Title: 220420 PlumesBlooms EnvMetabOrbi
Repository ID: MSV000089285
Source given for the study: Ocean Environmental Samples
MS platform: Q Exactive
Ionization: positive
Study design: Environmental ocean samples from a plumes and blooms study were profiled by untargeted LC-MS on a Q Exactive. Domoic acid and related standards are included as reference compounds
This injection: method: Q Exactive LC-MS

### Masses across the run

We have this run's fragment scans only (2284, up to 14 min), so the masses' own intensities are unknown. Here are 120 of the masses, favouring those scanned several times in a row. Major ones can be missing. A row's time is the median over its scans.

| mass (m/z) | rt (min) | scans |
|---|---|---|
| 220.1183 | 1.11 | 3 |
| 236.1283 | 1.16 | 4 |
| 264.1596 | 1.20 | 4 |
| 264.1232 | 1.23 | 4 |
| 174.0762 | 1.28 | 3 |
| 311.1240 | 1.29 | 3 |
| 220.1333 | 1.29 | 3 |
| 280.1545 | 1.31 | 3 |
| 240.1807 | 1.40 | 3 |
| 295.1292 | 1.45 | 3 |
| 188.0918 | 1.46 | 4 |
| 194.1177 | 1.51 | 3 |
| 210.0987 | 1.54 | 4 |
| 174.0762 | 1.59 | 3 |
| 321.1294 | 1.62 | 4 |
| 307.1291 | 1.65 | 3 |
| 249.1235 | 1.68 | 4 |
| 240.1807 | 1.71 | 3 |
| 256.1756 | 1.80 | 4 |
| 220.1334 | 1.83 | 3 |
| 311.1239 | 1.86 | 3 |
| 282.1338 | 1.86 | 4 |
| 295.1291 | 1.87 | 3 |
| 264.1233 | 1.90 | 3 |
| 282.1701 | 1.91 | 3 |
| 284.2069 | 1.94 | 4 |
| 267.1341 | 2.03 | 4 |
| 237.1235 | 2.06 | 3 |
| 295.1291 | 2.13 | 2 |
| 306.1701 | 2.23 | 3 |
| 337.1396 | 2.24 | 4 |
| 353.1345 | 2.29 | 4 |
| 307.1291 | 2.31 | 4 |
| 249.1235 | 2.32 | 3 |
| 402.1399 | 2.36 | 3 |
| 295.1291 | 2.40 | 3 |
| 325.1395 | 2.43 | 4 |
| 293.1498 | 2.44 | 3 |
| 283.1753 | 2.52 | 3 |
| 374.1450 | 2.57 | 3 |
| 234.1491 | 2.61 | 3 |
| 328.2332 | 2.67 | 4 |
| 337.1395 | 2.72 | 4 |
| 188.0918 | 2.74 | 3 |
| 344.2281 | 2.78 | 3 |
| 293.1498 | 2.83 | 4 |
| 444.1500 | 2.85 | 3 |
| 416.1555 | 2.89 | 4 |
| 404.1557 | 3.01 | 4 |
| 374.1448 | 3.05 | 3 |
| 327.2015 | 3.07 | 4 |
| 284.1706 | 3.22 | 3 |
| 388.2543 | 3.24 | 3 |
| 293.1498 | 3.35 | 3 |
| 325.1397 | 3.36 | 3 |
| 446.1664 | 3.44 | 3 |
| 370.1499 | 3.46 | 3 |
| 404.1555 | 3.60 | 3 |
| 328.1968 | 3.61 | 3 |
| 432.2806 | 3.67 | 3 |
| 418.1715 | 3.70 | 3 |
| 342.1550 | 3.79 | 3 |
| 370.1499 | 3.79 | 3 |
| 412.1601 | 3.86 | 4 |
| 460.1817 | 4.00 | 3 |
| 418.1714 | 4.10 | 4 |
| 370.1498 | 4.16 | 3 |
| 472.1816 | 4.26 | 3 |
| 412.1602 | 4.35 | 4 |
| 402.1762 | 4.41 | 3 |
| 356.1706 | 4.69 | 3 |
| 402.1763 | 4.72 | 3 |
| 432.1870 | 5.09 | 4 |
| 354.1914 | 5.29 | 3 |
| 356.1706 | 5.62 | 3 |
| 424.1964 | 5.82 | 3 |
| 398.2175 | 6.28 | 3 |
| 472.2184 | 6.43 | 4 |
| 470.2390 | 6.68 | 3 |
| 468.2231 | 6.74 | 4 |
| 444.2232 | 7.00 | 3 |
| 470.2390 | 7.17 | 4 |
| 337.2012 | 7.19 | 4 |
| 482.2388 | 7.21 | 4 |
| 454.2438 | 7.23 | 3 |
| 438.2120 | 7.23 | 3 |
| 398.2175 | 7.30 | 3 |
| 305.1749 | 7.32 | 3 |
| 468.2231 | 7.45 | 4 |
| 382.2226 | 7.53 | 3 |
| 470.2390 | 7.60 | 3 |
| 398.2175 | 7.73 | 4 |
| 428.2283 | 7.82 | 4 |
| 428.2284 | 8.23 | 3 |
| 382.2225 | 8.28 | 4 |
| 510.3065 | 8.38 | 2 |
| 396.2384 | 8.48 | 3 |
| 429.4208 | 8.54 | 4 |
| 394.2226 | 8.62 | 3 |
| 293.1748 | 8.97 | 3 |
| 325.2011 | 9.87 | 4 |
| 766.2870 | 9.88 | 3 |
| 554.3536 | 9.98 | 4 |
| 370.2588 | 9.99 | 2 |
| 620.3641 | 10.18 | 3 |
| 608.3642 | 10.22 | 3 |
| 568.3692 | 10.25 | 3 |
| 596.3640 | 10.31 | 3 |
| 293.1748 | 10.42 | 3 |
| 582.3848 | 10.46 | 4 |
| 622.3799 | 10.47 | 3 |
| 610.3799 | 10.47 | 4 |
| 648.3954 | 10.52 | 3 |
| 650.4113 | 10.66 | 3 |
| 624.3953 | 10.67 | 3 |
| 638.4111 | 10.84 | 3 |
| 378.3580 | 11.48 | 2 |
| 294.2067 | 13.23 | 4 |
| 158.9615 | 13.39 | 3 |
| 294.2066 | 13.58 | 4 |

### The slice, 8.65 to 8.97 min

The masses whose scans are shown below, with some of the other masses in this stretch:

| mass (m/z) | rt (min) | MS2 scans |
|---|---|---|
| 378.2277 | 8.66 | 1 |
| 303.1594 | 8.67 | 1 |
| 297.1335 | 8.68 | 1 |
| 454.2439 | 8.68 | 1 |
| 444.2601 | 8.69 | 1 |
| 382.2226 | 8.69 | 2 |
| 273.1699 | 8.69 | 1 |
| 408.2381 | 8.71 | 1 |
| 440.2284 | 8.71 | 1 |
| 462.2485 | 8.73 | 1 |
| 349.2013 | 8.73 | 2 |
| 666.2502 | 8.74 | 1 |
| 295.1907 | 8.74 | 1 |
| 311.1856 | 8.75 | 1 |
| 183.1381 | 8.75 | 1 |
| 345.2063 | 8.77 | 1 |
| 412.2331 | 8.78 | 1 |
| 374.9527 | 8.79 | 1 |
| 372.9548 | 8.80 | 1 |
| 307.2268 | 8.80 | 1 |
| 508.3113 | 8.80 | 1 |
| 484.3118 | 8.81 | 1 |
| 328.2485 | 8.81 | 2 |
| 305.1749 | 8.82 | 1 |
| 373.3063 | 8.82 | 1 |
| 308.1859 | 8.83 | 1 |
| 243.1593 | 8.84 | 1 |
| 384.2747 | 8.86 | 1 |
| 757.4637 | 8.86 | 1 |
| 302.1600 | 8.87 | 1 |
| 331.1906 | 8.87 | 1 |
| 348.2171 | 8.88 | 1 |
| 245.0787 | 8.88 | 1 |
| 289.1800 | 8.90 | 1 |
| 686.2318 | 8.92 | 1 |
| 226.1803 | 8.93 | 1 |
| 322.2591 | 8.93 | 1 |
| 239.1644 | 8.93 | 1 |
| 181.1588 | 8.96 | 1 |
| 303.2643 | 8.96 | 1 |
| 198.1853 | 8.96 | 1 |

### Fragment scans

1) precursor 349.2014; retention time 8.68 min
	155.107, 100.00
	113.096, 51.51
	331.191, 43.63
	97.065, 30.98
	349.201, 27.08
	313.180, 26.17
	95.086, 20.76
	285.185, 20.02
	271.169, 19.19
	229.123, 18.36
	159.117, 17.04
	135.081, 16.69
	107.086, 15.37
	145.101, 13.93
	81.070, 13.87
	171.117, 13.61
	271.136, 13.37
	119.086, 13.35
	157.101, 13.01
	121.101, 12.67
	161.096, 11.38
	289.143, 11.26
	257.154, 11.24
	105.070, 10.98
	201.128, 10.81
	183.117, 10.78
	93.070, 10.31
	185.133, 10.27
Composition C20H29O5+; not identified further. Confidence 1.00.
Assigned peaks:
- m/z 349.201 precursor
- m/z 331.191 C20H27O4+
- m/z 313.180 C20H25O3+
- m/z 289.143 C17H21O4+
- m/z 285.185 C19H25O2+
- m/z 271.169 C18H23O2+
- m/z 257.154 C17H21O2+
- m/z 229.123 C15H17O2+
- m/z 201.128 C14H17O+
- m/z 185.133 C14H17+
- m/z 183.117 C14H15+
- m/z 171.117 C13H15+
- m/z 161.096 C11H13O+
- m/z 159.117 C12H15+
- m/z 157.101 C12H13+
- m/z 155.107 C9H15O2+
- m/z 145.101 C11H13+
- m/z 135.081 C9H11O+
- m/z 121.101 C9H13+
- m/z 119.086 C9H11+
- m/z 113.096 C7H13O+
- m/z 107.086 C8H11+
- m/z 105.070 C8H9+
- m/z 97.065 C6H9O+
- m/z 95.086 C7H11+
- m/z 93.070 C7H9+
- m/z 81.070 C6H9+

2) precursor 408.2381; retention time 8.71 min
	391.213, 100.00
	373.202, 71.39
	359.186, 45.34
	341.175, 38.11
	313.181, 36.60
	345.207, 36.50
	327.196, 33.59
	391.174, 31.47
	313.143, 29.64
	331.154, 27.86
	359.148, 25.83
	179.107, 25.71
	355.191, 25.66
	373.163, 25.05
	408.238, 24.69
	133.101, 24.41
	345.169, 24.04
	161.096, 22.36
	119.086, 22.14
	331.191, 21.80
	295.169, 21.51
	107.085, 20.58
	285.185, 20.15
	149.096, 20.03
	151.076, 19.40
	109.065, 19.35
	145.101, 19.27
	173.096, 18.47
C22H34NO6+; most likely C22H30O6 as [M+NH4]+. No structure assigned. Confidence 0.96.
Possible structures for C22H30O6 [M+NH4]+ (probability):
- 11% Neoquassin, COC1=CC(C)C2CC3OC(O)CC4C(C)=C(OC)C(=O)C(C2(C)C1=O)C34C
- 89% not listed
Assigned peaks:
- m/z 408.238 precursor
- m/z 391.213 C22H31O6+
- m/z 373.202 C22H29O5+
- m/z 359.186 C21H27O5+
- m/z 355.191 C22H27O4+
- m/z 345.207 C21H29O4+
- m/z 345.169 C20H25O5+
- m/z 341.175 C21H25O4+
- m/z 331.191 C20H27O4+
- m/z 331.154 C19H23O5+
- m/z 327.196 C21H27O3+
- m/z 313.181 C20H25O3+
- m/z 313.143 C19H21O4+
- m/z 295.169 C20H23O2+
- m/z 285.185 C19H25O2+
- m/z 179.107 C11H15O2+
- m/z 173.096 C12H13O+
- m/z 161.096 C11H13O+
- m/z 151.076 C9H11O2+
- m/z 149.096 C10H13O+
- m/z 145.101 C11H13+
- m/z 133.101 C10H13+
- m/z 119.086 C9H11+
- m/z 109.065 C7H9O+
- m/z 107.085 C8H11+

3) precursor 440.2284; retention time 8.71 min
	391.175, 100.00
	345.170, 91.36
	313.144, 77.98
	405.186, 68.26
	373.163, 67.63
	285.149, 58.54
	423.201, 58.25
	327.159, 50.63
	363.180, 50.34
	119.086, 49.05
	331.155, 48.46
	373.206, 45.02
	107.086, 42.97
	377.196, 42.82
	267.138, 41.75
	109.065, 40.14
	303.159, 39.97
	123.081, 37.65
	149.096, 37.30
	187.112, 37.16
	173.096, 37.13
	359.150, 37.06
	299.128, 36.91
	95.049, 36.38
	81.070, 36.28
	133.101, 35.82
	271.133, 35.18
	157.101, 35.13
C22H34NO8+; most likely C22H30O8 as [M+NH4]+. No structure assigned. Confidence 0.95.
Assigned peaks:
- m/z 423.201 C22H31O8+
- m/z 391.175 C21H27O7+
- m/z 377.196 C21H29O6+
- m/z 363.180 C20H27O6+
- m/z 359.150 C20H23O6+
- m/z 345.170 C20H25O5+
- m/z 331.155 C19H23O5+
- m/z 327.159 C20H23O4+
- m/z 313.144 C19H21O4+
- m/z 303.159 C18H23O4+
- m/z 187.112 C13H15O+
- m/z 173.096 C12H13O+
- m/z 157.101 C12H13+
- m/z 149.096 C10H13O+
- m/z 133.101 C10H13+
- m/z 123.081 C8H11O+
- m/z 119.086 C9H11+
- m/z 109.065 C7H9O+
- m/z 107.086 C8H11+
- m/z 95.049 C6H7O+
- m/z 81.070 C6H9+

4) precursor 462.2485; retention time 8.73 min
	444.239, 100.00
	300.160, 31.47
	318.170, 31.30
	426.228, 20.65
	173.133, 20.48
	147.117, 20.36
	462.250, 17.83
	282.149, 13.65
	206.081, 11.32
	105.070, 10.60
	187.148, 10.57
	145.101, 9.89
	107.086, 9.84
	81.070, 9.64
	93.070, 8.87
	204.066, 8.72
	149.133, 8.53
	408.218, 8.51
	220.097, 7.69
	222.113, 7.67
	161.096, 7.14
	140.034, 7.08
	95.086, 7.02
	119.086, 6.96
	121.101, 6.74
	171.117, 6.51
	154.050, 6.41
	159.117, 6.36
C25H36NO7+; most likely C25H35NO7 as [M+H]+. No structure assigned. Confidence 0.72.
Assigned peaks:
- m/z 462.250 precursor
- m/z 444.239 C25H34NO6+
- m/z 426.228 C25H32NO5+
- m/z 408.218 C25H30NO4+
- m/z 318.170 C18H24NO4+
- m/z 300.160 C18H22NO3+
- m/z 282.149 C18H20NO2+
- m/z 222.113 C12H16NO3+
- m/z 220.097 C12H14NO3+
- m/z 206.081 C11H12NO3+
- m/z 204.066 C11H10NO3+
- m/z 187.148 C14H19+
- m/z 173.133 C13H17+
- m/z 171.117 C13H15+
- m/z 161.096 C11H13O+
- m/z 159.117 C12H15+
- m/z 154.050 C7H8NO3+
- m/z 149.133 C11H17+
- m/z 147.117 C11H15+
- m/z 145.101 C11H13+
- m/z 140.034 C6H6NO3+
- m/z 121.101 C9H13+
- m/z 119.086 C9H11+
- m/z 107.086 C8H11+
- m/z 105.070 C8H9+
- m/z 95.086 C7H11+
- m/z 93.070 C7H9+
- m/z 81.070 C6H9+

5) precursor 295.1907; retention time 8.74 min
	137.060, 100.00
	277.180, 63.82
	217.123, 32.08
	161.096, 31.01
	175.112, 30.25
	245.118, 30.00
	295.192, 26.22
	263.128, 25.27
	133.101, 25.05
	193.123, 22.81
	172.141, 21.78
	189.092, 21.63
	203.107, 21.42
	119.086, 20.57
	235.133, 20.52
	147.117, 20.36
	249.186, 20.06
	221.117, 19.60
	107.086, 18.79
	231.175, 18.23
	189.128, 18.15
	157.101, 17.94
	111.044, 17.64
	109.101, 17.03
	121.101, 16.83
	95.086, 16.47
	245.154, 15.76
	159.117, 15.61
Composition C17H27O4+; not identified further. Confidence 1.00.
Assigned peaks:
- m/z 295.192 precursor
- m/z 277.180 C17H25O3+
- m/z 249.186 C16H25O2+
- m/z 245.154 C16H21O2+
- m/z 235.133 C14H19O3+
- m/z 231.175 C16H23O+
- m/z 221.117 C13H17O3+
- m/z 217.123 C14H17O2+
- m/z 193.123 C12H17O2+
- m/z 189.128 C13H17O+
- m/z 175.112 C12H15O+
- m/z 161.096 C11H13O+
- m/z 159.117 C12H15+
- m/z 157.101 C12H13+
- m/z 147.117 C11H15+
- m/z 137.060 C8H9O2+
- m/z 133.101 C10H13+
- m/z 121.101 C9H13+
- m/z 119.086 C9H11+
- m/z 111.044 C6H7O2+
- m/z 109.101 C8H13+
- m/z 107.086 C8H11+
- m/z 95.086 C7H11+

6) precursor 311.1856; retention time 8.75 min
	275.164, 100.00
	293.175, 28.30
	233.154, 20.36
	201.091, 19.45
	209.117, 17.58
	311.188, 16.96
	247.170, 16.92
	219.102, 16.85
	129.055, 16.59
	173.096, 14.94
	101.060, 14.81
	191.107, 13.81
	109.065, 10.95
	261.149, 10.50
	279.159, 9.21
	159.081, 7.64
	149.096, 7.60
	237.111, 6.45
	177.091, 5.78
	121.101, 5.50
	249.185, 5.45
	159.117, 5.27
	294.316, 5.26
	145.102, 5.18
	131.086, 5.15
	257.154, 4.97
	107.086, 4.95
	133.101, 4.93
Composition C17H27O5+; not identified further. Confidence 0.99.
Assigned peaks:
- m/z 311.188 precursor
- m/z 293.175 C17H25O4+
- m/z 279.159 C16H23O4+
- m/z 275.164 C17H23O3+
- m/z 261.149 C16H21O3+
- m/z 257.154 C17H21O2+
- m/z 249.185 C16H25O2+
- m/z 247.170 C16H23O2+
- m/z 233.154 C15H21O2+
- m/z 209.117 C12H17O3+
- m/z 191.107 C12H15O2+
- m/z 177.091 C11H13O2+
- m/z 159.117 C12H15+
- m/z 159.081 C11H11O+
- m/z 149.096 C10H13O+
- m/z 145.102 C11H13+
- m/z 133.101 C10H13+
- m/z 131.086 C10H11+
- m/z 129.055 C6H9O3+
- m/z 121.101 C9H13+
- m/z 109.065 C7H9O+
- m/z 107.086 C8H11+
- m/z 101.060 C5H9O2+

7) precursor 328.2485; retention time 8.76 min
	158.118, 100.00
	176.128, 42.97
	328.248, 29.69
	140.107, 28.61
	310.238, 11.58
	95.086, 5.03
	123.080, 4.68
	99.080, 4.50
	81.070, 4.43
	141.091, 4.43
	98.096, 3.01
Level 3: C18H33NO4 | [M+H]+ | CC(C)CC1NC(=O)CCCCCCCC(C)OC(=O)CC1O or isomer.
Assigned peaks:
- m/z 328.248 precursor
- m/z 310.238 C18H32NO3+
- m/z 176.128 C8H18NO3+
- m/z 158.118 C8H16NO2+
- m/z 140.107 C8H14NO+
- m/z 123.080 C8H11O+

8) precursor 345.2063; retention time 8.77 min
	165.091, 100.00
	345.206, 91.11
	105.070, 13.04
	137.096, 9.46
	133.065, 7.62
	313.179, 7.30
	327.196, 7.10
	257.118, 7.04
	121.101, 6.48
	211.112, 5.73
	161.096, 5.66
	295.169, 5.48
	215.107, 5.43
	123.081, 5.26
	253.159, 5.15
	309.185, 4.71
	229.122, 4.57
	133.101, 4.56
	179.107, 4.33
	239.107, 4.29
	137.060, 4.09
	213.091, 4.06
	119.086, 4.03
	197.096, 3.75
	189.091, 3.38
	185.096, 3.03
Composition C21H29O4+; not identified further. Confidence 1.00.
Assigned peaks:
- m/z 345.206 precursor
- m/z 327.196 C21H27O3+
- m/z 313.179 C20H25O3+
- m/z 309.185 C21H25O2+
- m/z 295.169 C20H23O2+
- m/z 257.118 C16H17O3+
- m/z 253.159 C18H21O+
- m/z 229.122 C15H17O2+
- m/z 215.107 C14H15O2+
- m/z 213.091 C14H13O2+
- m/z 211.112 C15H15O+
- m/z 179.107 C11H15O2+
- m/z 165.091 C10H13O2+
- m/z 161.096 C11H13O+
- m/z 137.096 C9H13O+
- m/z 137.060 C8H9O2+
- m/z 133.101 C10H13+
- m/z 133.065 C9H9O+
- m/z 123.081 C8H11O+
- m/z 121.101 C9H13+
- m/z 119.086 C9H11+
- m/z 105.070 C8H9+

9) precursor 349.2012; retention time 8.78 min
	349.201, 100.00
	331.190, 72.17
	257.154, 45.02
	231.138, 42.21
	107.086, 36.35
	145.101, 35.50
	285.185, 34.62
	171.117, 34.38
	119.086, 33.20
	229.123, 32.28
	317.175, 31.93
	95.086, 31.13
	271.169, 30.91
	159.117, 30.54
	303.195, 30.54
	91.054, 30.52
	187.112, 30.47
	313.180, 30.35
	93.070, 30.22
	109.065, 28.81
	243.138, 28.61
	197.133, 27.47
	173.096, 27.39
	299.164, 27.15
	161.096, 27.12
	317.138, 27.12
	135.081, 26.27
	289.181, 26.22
Composition C20H29O5+; not identified further. Confidence 1.00.
Assigned peaks:
- m/z 349.201 precursor
- m/z 331.190 C20H27O4+
- m/z 317.175 C19H25O4+
- m/z 313.180 C20H25O3+
- m/z 303.195 C19H27O3+
- m/z 299.164 C19H23O3+
- m/z 289.181 C18H25O3+
- m/z 285.185 C19H25O2+
- m/z 271.169 C18H23O2+
- m/z 257.154 C17H21O2+
- m/z 243.138 C16H19O2+
- m/z 231.138 C15H19O2+
- m/z 229.123 C15H17O2+
- m/z 197.133 C15H17+
- m/z 187.112 C13H15O+
- m/z 173.096 C12H13O+
- m/z 171.117 C13H15+
- m/z 161.096 C11H13O+
- m/z 159.117 C12H15+
- m/z 145.101 C11H13+
- m/z 135.081 C9H11O+
- m/z 119.086 C9H11+
- m/z 109.065 C7H9O+
- m/z 107.086 C8H11+
- m/z 95.086 C7H11+
- m/z 93.070 C7H9+
- m/z 91.054 C7H7+

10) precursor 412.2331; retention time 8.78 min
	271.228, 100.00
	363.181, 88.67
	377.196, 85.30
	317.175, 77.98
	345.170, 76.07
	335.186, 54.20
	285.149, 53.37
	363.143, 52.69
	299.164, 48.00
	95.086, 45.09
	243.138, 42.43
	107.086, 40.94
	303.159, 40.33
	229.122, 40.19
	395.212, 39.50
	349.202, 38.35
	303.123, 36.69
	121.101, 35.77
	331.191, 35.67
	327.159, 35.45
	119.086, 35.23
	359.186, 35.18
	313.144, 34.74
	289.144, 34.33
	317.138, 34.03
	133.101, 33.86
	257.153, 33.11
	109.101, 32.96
C21H34NO7+; most likely C21H30O7 as [M+NH4]+. No structure assigned. Confidence 0.94.
Assigned peaks:
- m/z 377.196 C21H29O6+
- m/z 363.181 C20H27O6+
- m/z 359.186 C21H27O5+
- m/z 349.202 C20H29O5+
- m/z 345.170 C20H25O5+
- m/z 335.186 C19H27O5+
- m/z 331.191 C20H27O4+
- m/z 327.159 C20H23O4+
- m/z 317.175 C19H25O4+
- m/z 317.138 C18H21O5+
- m/z 313.144 C19H21O4+
- m/z 303.159 C18H23O4+
- m/z 299.164 C19H23O3+
- m/z 285.149 C18H21O3+
- m/z 271.228 C16H31O3+
- m/z 133.101 C10H13+
- m/z 121.101 C9H13+
- m/z 119.086 C9H11+
- m/z 109.101 C8H13+
- m/z 107.086 C8H11+
- m/z 95.086 C7H11+

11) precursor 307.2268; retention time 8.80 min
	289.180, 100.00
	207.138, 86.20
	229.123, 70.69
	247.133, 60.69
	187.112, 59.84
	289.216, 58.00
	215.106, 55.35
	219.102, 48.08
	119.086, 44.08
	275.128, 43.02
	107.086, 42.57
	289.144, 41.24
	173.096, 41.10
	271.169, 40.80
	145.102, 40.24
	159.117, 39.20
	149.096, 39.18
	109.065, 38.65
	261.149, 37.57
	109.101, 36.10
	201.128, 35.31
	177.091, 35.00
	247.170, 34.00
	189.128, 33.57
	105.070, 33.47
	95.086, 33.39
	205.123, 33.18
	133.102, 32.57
Composition C19H31O3+; not identified further. Confidence 0.97.
Possible structures for C19H30O3 [M+H]+ (probability):
- 32% Oxandrolone, CC12COC(=O)CC1CCC1C2CCC2(C)C1CCC2(C)O
- 4% 16-alpha-hydroxyandrosterone, CC12CCC3C(CCC4CC(O)CCC43C)C1CC(O)C2=O
- 64% not listed
Assigned peaks:
- m/z 289.216 C19H29O2+
- m/z 247.170 C16H23O2+
- m/z 207.138 C13H19O2+
- m/z 205.123 C13H17O2+
- m/z 189.128 C13H17O+
- m/z 177.091 C11H13O2+
- m/z 159.117 C12H15+
- m/z 149.096 C10H13O+
- m/z 145.102 C11H13+
- m/z 133.102 C10H13+
- m/z 119.086 C9H11+
- m/z 109.101 C8H13+
- m/z 109.065 C7H9O+
- m/z 107.086 C8H11+
- m/z 105.070 C8H9+
- m/z 95.086 C7H11+

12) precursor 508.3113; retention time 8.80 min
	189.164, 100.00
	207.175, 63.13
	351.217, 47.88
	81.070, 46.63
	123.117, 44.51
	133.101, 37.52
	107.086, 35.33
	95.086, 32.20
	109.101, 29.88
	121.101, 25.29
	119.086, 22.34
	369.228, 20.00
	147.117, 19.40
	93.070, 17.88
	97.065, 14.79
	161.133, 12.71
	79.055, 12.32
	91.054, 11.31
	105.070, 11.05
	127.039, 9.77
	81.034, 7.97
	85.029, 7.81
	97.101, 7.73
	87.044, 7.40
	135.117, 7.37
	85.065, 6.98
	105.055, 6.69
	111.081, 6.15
Ranked ion formulas (unconfirmed): C24H46NO10+, score 0.63. If right, neutral C24H42O10, [M+NH4]+. Assuming C24H46NO10+: fragments: 207.175 C14H23O+, 189.164 C14H21+, 161.133 C12H17+, 147.117 C11H15+, 135.117 C10H15+, 133.101 C10H13+, 127.039 C6H7O3+, 123.117 C9H15+, 121.101 C9H13+, 119.086 C9H11+, 111.081 C7H11O+, 109.101 C8H13+, 107.086 C8H11+, 105.070 C8H9+, 105.055 C4H9O3+, 97.101 C7H13+, 97.065 C6H9O+, 95.086 C7H11+, 93.070 C7H9+, 91.054 C7H7+, 87.044 C4H7O2+, 85.065 C5H9O+, 85.029 C4H5O2+, 81.070 C6H9+, 81.034 C5H5O+, 79.055 C6H7+. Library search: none.

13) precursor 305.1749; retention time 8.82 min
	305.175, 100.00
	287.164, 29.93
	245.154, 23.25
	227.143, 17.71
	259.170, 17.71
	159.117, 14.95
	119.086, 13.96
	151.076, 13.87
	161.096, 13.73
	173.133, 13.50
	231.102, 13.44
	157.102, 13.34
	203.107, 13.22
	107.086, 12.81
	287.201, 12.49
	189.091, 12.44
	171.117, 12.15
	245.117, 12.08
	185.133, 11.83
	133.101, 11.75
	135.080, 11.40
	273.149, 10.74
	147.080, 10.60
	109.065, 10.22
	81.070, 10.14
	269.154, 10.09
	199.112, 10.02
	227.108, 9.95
Composition C18H25O4+; not identified further. Confidence 1.00.
Assigned peaks:
- m/z 305.175 precursor
- m/z 287.164 C18H23O3+
- m/z 273.149 C17H21O3+
- m/z 269.154 C18H21O2+
- m/z 259.170 C17H23O2+
- m/z 245.154 C16H21O2+
- m/z 245.117 C15H17O3+
- m/z 231.102 C14H15O3+
- m/z 227.143 C16H19O+
- m/z 203.107 C13H15O2+
- m/z 199.112 C14H15O+
- m/z 189.091 C12H13O2+
- m/z 185.133 C14H17+
- m/z 173.133 C13H17+
- m/z 171.117 C13H15+
- m/z 161.096 C11H13O+
- m/z 159.117 C12H15+
- m/z 157.102 C12H13+
- m/z 151.076 C9H11O2+
- m/z 147.080 C10H11O+
- m/z 135.080 C9H11O+
- m/z 133.101 C10H13+
- m/z 119.086 C9H11+
- m/z 109.065 C7H9O+
- m/z 107.086 C8H11+
- m/z 81.070 C6H9+

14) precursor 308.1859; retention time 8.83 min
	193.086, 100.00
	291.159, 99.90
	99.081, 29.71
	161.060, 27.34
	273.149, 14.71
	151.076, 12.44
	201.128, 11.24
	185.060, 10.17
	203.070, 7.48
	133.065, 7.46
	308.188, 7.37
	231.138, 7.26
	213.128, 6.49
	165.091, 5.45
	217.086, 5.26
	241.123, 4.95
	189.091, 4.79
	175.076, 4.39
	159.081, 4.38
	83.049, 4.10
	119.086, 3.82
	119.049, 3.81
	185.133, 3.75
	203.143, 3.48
C17H26NO4+; most likely C17H22O4 as [M+NH4]+. No structure assigned. Confidence 0.99.
Assigned peaks:
- m/z 308.188 precursor
- m/z 291.159 C17H23O4+
- m/z 273.149 C17H21O3+
- m/z 241.123 C16H17O2+
- m/z 231.138 C15H19O2+
- m/z 213.128 C15H17O+
- m/z 201.128 C14H17O+
- m/z 193.086 C11H13O3+
- m/z 189.091 C12H13O2+
- m/z 175.076 C11H11O2+
- m/z 165.091 C10H13O2+
- m/z 161.060 C10H9O2+
- m/z 159.081 C11H11O+
- m/z 151.076 C9H11O2+
- m/z 133.065 C9H9O+
- m/z 99.081 C6H11O+
- m/z 83.049 C5H7O+

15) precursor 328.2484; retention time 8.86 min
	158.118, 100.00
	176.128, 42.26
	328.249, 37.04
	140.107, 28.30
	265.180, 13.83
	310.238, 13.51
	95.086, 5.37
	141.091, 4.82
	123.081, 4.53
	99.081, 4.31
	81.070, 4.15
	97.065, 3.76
Level 3: C18H33NO4 | [M+H]+ | CC(C)CC1NC(=O)CCCCCCCC(C)OC(=O)CC1O or isomer.
Assigned peaks:
- m/z 328.249 precursor
- m/z 310.238 C18H32NO3+
- m/z 176.128 C8H18NO3+
- m/z 158.118 C8H16NO2+
- m/z 140.107 C8H14NO+
- m/z 123.081 C8H11O+

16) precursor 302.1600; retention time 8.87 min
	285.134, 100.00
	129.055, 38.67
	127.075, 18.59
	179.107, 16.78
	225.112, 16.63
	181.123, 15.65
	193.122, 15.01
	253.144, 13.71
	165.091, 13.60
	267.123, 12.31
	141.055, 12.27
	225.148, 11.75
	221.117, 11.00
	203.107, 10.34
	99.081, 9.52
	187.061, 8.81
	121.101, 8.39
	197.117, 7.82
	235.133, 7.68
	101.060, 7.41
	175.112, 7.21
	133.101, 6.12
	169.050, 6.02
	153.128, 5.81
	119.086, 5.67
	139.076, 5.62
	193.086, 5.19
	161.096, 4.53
C14H24NO6+; most likely C14H20O6 as [M+NH4]+. No structure assigned. Confidence 0.94.
Assigned peaks:
- m/z 285.134 C14H21O6+
- m/z 267.123 C14H19O5+
- m/z 225.148 C13H21O3+
- m/z 225.112 C12H17O4+
- m/z 221.117 C13H17O3+
- m/z 203.107 C13H15O2+
- m/z 197.117 C11H17O3+
- m/z 193.122 C12H17O2+
- m/z 193.086 C11H13O3+
- m/z 187.061 C8H11O5+
- m/z 181.123 C11H17O2+
- m/z 179.107 C11H15O2+
- m/z 175.112 C12H15O+
- m/z 169.050 C8H9O4+
- m/z 165.091 C10H13O2+
- m/z 161.096 C11H13O+
- m/z 153.128 C10H17O+
- m/z 141.055 C7H9O3+
- m/z 139.076 C8H11O2+
- m/z 133.101 C10H13+
- m/z 129.055 C6H9O3+
- m/z 127.075 C7H11O2+
- m/z 121.101 C9H13+
- m/z 119.086 C9H11+
- m/z 101.060 C5H9O2+
- m/z 99.081 C6H11O+

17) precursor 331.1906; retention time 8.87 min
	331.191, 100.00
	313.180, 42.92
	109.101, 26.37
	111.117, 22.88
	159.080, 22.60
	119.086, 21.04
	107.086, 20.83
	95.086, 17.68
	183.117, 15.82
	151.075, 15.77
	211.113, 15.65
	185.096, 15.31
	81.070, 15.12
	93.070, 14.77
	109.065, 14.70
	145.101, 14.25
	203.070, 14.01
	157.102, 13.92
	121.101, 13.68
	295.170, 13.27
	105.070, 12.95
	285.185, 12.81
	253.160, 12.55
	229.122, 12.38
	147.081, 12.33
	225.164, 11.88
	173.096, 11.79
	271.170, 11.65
Composition C20H27O4+; not identified further. Confidence 1.00.
Assigned peaks:
- m/z 331.191 precursor
- m/z 313.180 C20H25O3+
- m/z 295.170 C20H23O2+
- m/z 285.185 C19H25O2+
- m/z 271.170 C18H23O2+
- m/z 253.160 C18H21O+
- m/z 229.122 C15H17O2+
- m/z 225.164 C17H21+
- m/z 211.113 C15H15O+
- m/z 203.070 C12H11O3+
- m/z 185.096 C13H13O+
- m/z 183.117 C14H15+
- m/z 173.096 C12H13O+
- m/z 159.080 C11H11O+
- m/z 157.102 C12H13+
- m/z 151.075 C9H11O2+
- m/z 147.081 C10H11O+
- m/z 145.101 C11H13+
- m/z 121.101 C9H13+
- m/z 119.086 C9H11+
- m/z 111.117 C8H15+
- m/z 109.101 C8H13+
- m/z 109.065 C7H9O+
- m/z 107.086 C8H11+
- m/z 105.070 C8H9+
- m/z 95.086 C7H11+
- m/z 93.070 C7H9+
- m/z 81.070 C6H9+

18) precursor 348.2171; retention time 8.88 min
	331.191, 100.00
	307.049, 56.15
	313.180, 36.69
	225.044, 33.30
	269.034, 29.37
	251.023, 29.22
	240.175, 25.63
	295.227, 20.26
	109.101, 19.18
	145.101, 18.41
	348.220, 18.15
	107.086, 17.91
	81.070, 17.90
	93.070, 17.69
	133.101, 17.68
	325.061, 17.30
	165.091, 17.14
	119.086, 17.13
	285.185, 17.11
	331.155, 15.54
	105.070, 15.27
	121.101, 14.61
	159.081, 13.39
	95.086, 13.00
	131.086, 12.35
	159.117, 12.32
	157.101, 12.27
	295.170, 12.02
Composition C20H30NO4+; not identified further. Confidence 0.98.
Assigned peaks:
- m/z 348.220 precursor
- m/z 331.191 C20H27O4+
- m/z 313.180 C20H25O3+
- m/z 295.170 C20H23O2+
- m/z 285.185 C19H25O2+
- m/z 240.175 C17H22N+
- m/z 165.091 C10H13O2+
- m/z 159.117 C12H15+
- m/z 159.081 C11H11O+
- m/z 157.101 C12H13+
- m/z 145.101 C11H13+
- m/z 133.101 C10H13+
- m/z 131.086 C10H11+
- m/z 121.101 C9H13+
- m/z 119.086 C9H11+
- m/z 109.101 C8H13+
- m/z 107.086 C8H11+
- m/z 105.070 C8H9+
- m/z 95.086 C7H11+
- m/z 93.070 C7H9+
- m/z 81.070 C6H9+

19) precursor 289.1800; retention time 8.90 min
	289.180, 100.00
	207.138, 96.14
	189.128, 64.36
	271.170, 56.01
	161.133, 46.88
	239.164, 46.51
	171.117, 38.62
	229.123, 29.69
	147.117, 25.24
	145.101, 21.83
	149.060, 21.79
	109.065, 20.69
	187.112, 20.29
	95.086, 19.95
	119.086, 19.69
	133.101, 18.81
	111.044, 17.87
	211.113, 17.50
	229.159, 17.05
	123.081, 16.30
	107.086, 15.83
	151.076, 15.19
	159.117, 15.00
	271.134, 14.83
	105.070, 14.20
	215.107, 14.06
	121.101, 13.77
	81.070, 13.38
Composition C18H25O3+; not identified further. Confidence 1.00.
Assigned peaks:
- m/z 289.180 precursor
- m/z 271.170 C18H23O2+
- m/z 239.164 C14H23O3+
- m/z 229.159 C16H21O+
- m/z 229.123 C15H17O2+
- m/z 215.107 C14H15O2+
- m/z 211.113 C15H15O+
- m/z 207.138 C13H19O2+
- m/z 189.128 C13H17O+
- m/z 187.112 C13H15O+
- m/z 171.117 C13H15+
- m/z 161.133 C12H17+
- m/z 159.117 C12H15+
- m/z 151.076 C9H11O2+
- m/z 149.060 C9H9O2+
- m/z 147.117 C11H15+
- m/z 145.101 C11H13+
- m/z 133.101 C10H13+
- m/z 123.081 C8H11O+
- m/z 121.101 C9H13+
- m/z 119.086 C9H11+
- m/z 111.044 C6H7O2+
- m/z 109.065 C7H9O+
- m/z 107.086 C8H11+
- m/z 105.070 C8H9+
- m/z 95.086 C7H11+
- m/z 81.070 C6H9+

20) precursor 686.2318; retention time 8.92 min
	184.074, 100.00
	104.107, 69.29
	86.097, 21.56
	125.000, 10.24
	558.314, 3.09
Small ions: 104.107 C5H14NO+, 86.097 C5H12N+. Possible markers: 104.107 (choline). Ranked ion formulas (unconfirmed): C34H37N3NaO11+, score 0.45. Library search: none.

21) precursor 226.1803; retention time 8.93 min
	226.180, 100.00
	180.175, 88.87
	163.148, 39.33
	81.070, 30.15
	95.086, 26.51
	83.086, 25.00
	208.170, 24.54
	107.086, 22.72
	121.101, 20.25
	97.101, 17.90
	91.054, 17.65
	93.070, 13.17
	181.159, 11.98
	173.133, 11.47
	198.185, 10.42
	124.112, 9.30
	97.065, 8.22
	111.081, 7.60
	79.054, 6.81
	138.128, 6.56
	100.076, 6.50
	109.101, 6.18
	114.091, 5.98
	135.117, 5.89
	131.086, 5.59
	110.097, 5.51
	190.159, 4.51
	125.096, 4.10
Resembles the [M+H-H2O]+ spectrum of Brassylic acid (O=C(O)CCCCCCCCCCCC(=O)O, m/z 227.1642); the precursor differs by +HN -O. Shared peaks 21, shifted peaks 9. Ion formula C13H24NO2+. Suggests O replaced by NH (such as acid to amide). The scaffold is a hypothesis.
Assigned peaks:
- m/z 226.180 precursor
- m/z 208.170 C13H22NO+
- m/z 190.159 C13H20N+
- m/z 181.159 C12H21O+
- m/z 180.175 C12H22N+
- m/z 173.133 C13H17+
- m/z 163.148 C12H19+
- m/z 138.128 C9H16N+
- m/z 135.117 C10H15+
- m/z 131.086 C10H11+
- m/z 125.096 C8H13O+
- m/z 124.112 C8H14N+
- m/z 121.101 C9H13+
- m/z 114.091 C6H12NO+
- m/z 111.081 C7H11O+
- m/z 110.097 C7H12N+
- m/z 109.101 C8H13+
- m/z 107.086 C8H11+
- m/z 100.076 C5H10NO+
- m/z 97.101 C7H13+
- m/z 97.065 C6H9O+
- m/z 95.086 C7H11+
- m/z 93.070 C7H9+
- m/z 91.054 C7H7+
- m/z 83.086 C6H11+
- m/z 81.070 C6H9+
- m/z 79.054 C6H7+

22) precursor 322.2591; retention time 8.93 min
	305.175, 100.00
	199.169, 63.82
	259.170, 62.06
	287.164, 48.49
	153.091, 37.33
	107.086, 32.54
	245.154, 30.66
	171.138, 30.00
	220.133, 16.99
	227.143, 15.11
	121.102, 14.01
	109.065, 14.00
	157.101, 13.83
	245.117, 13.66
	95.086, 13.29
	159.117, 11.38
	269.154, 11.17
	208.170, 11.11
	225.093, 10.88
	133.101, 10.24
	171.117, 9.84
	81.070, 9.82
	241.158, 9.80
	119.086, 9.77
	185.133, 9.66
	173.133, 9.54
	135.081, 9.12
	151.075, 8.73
Composition C16H36NO5+; not identified further. Much of the strong signal is not assigned to this ion.

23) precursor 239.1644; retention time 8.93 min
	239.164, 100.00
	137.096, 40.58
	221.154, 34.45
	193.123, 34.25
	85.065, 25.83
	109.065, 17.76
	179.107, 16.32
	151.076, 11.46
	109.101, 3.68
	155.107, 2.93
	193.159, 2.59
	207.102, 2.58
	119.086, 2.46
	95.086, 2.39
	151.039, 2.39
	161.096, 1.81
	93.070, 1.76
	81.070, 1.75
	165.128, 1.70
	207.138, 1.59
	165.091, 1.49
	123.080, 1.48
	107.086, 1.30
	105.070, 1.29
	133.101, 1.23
Composition C14H23O3+; not identified further. Confidence 1.00.
Assigned peaks:
- m/z 239.164 precursor
- m/z 221.154 C14H21O2+
- m/z 193.159 C13H21O+
- m/z 193.123 C12H17O2+
- m/z 179.107 C11H15O2+
- m/z 165.128 C11H17O+
- m/z 161.096 C11H13O+
- m/z 155.107 C9H15O2+
- m/z 151.076 C9H11O2+
- m/z 137.096 C9H13O+
- m/z 119.086 C9H11+
- m/z 109.101 C8H13+
- m/z 109.065 C7H9O+
- m/z 95.086 C7H11+
- m/z 93.070 C7H9+
- m/z 85.065 C5H9O+
- m/z 81.070 C6H9+

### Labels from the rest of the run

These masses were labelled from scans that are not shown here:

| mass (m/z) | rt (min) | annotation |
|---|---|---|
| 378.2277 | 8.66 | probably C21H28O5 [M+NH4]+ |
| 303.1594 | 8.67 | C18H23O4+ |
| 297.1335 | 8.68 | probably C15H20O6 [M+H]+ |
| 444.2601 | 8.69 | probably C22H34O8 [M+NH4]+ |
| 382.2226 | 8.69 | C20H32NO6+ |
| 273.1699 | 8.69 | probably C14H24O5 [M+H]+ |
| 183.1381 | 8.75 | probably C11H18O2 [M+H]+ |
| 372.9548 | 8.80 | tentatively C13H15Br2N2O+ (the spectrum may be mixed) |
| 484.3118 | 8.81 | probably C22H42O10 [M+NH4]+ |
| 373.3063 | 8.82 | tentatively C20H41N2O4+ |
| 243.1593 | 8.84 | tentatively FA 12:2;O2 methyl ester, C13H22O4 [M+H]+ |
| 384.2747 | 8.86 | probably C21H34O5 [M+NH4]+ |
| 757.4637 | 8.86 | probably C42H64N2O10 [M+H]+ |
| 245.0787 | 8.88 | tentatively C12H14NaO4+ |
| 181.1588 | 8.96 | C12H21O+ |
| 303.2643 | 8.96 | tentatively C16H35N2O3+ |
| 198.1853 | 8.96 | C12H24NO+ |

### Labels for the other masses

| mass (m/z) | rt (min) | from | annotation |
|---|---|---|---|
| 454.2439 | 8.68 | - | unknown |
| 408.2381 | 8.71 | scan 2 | probably C22H30O6 [M+NH4]+ |
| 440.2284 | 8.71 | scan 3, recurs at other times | probably C22H30O8 [M+NH4]+ (perhaps background, or a peak's tail) |
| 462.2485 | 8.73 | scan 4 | probably C25H35NO7 [M+H]+ |
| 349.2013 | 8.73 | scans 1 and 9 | C20H29O5+ |
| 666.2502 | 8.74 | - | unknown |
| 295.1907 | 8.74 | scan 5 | C17H27O4+ |
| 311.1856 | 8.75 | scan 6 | C17H27O5+ |
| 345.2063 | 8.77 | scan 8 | C21H29O4+ |
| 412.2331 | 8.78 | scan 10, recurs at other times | probably C21H30O7 [M+NH4]+ (perhaps background, or a peak's tail) |
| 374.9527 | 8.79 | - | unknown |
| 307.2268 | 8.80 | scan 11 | C19H31O3+ |
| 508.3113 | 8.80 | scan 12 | unknown |
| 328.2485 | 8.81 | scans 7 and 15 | tentatively CC(C)CC1NC(=O)CCCCCCCC(C)OC(=O)CC1O or an isomer, C18H33NO4 [M+H]+ |
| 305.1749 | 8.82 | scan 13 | C18H25O4+ |
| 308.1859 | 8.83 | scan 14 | probably C17H22O4 [M+NH4]+ |
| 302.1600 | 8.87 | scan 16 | probably C14H20O6 [M+NH4]+ |
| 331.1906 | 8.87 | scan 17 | C20H27O4+ |
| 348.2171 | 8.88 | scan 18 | C20H30NO4+ |
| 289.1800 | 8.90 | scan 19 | C18H25O3+ |
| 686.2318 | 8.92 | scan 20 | unknown |
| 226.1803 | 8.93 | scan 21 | C13H24NO2+ |
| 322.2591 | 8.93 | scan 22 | probably C16H36NO5+ (the spectrum may be mixed) |
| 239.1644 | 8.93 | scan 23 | C14H23O3+ |